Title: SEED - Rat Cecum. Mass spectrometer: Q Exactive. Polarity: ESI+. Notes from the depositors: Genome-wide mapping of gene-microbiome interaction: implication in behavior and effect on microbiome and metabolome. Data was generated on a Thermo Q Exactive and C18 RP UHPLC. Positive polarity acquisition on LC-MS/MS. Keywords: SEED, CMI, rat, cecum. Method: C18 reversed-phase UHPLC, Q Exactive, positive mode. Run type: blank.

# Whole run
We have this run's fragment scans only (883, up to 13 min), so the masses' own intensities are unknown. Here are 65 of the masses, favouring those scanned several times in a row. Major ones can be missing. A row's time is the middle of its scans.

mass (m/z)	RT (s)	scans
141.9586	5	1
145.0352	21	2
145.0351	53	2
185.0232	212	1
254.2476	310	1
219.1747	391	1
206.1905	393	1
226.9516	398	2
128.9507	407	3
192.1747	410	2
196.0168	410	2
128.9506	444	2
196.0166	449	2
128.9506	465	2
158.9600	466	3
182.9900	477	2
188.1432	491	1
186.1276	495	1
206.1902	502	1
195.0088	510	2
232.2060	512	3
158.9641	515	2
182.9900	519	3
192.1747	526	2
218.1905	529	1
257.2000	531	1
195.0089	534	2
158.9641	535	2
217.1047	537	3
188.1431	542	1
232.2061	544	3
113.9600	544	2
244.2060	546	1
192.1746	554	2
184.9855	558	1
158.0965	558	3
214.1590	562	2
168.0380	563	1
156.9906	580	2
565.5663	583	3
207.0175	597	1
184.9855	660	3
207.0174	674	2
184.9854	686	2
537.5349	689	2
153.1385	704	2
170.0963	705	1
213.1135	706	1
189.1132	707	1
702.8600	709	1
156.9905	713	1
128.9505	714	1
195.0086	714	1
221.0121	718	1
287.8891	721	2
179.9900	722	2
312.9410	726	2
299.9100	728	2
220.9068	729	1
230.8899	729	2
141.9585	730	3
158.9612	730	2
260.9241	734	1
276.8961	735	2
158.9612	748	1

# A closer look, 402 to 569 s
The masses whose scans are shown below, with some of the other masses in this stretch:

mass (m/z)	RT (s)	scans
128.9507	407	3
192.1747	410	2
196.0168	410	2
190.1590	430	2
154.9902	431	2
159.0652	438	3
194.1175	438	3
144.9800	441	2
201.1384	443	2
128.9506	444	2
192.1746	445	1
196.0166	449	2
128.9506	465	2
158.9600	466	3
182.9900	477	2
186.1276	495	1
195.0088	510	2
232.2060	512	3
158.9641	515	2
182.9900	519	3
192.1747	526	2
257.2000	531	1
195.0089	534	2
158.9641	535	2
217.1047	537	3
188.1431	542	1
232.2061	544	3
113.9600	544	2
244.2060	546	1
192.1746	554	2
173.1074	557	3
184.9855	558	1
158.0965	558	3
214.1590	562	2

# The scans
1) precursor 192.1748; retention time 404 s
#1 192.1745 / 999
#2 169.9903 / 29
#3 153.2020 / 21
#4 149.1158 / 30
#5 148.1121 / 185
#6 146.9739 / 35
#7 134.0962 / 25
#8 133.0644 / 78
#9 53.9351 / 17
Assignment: Peaks explained: 148.1121 C10H14N+, 134.0962 C9H12N+. Composition C13H22N+; not identified further. (p = 0.92)

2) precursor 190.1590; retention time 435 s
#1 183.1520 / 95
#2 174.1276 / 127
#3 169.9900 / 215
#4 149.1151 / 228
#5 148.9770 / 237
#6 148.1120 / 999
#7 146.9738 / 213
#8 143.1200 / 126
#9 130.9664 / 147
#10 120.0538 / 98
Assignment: Mass differences fit C3H6 to 148.1120. Peaks explained: 174.1276 C12H16N+, 148.1120 C10H14N+. Tentative composition C13H20N+. Much of the strong signal is not assigned to this ion.

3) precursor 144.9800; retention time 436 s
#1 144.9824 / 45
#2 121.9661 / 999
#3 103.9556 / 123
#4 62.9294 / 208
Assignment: Likely inorganic or metal-containing ion. This scan alone may not settle the call. (p = 0.78)

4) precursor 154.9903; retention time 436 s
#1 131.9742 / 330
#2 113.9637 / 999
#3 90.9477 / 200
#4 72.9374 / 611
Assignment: Likely inorganic or metal-containing ion. (p = 0.80)

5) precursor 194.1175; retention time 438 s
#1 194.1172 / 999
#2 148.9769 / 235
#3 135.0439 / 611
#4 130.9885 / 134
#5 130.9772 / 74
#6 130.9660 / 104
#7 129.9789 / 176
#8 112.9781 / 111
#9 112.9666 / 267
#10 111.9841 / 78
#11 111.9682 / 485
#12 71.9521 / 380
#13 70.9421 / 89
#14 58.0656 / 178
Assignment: Mass differences fit C3H9N to 135.0439. Ion C11H16NO2+, likely [M]+ of C11H16NO2; structure open. Much of the strong signal is not assigned to this ion.

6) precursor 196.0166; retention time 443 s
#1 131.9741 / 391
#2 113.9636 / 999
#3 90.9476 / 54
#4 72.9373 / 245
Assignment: Likely inorganic or metal-containing ion. (p = 0.80)

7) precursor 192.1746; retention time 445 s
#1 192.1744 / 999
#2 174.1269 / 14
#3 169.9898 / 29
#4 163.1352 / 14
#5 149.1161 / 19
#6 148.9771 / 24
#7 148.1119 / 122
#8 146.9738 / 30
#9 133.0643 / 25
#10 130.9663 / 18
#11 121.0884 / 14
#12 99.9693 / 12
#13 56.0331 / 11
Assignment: Composition C13H22N+; not identified further. This scan alone may not settle the call.

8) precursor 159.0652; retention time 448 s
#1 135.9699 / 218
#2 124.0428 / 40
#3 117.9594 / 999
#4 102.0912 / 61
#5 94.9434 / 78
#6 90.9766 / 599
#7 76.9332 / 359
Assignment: Likely inorganic or metal-containing ion. (p = 0.80)

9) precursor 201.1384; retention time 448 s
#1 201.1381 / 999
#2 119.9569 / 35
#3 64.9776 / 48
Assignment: Tentative composition C13H17N2+. This scan alone may not settle the call.

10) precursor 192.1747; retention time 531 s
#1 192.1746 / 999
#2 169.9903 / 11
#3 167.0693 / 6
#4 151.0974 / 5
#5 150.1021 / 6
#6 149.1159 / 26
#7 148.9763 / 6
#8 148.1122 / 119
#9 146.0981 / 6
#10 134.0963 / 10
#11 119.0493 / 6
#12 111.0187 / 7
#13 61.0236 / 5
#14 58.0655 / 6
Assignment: Peaks explained: 148.1122 C10H14N+, 134.0963 C9H12N+, 58.0655 C3H8N+. Composition C13H22N+; not identified further. (p = 1.00)

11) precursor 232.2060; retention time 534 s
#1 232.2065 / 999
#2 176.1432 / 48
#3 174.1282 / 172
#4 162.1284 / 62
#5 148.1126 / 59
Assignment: Assigned product ions: 176.1432 C12H18N+, 174.1282 C12H16N+, 162.1284 C11H16N+, 148.1126 C10H14N+. Composition C16H26N+; not identified further. (p = 1.00)

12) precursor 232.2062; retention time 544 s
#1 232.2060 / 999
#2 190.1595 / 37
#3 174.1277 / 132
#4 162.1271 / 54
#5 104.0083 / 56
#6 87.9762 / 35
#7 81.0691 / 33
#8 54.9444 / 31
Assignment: Assigned ions: 190.1595 C13H20N+, 174.1277 C12H16N+, 162.1271 C11H16N+, 81.0691 C6H9+. Composition C16H26N+; not identified further. (p = 0.99)

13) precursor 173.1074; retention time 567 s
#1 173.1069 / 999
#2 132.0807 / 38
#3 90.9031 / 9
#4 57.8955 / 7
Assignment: Composition C11H13N2+; not identified further. (p = 0.97)

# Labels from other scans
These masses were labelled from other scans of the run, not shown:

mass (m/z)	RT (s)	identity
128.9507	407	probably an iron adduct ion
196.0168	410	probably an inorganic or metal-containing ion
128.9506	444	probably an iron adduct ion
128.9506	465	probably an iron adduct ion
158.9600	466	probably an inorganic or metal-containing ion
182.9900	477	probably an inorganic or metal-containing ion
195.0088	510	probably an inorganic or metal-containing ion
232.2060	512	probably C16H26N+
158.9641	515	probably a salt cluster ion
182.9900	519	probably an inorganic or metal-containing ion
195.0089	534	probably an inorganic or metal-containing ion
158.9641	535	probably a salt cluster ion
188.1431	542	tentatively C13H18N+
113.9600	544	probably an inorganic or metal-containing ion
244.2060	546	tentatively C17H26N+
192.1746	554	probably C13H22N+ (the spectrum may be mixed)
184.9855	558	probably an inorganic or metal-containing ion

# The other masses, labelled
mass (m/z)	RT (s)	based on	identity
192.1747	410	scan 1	C13H22N+
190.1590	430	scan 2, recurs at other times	tentatively C13H20N+ (the spectrum may be mixed) (perhaps background, or a peak's tail)
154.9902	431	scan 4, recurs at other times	probably an inorganic or metal-containing ion (perhaps background, or a peak's tail)
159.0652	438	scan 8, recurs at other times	probably an inorganic or metal-containing ion (perhaps background, or a peak's tail)
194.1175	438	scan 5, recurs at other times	probably C11H16NO2 [M]+ (the spectrum may be mixed) (perhaps background, or a peak's tail)
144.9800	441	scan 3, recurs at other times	probably an inorganic or metal-containing ion (perhaps background, or a peak's tail)
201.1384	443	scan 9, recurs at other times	tentatively C13H17N2+ (perhaps background, or a peak's tail)
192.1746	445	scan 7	probably C13H22N+
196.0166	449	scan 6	probably an inorganic or metal-containing ion
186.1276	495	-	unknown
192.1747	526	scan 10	C13H22N+
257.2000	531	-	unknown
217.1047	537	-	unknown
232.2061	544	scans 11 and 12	C16H26N+
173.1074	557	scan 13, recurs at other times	C11H13N2+ (perhaps background, or a peak's tail)
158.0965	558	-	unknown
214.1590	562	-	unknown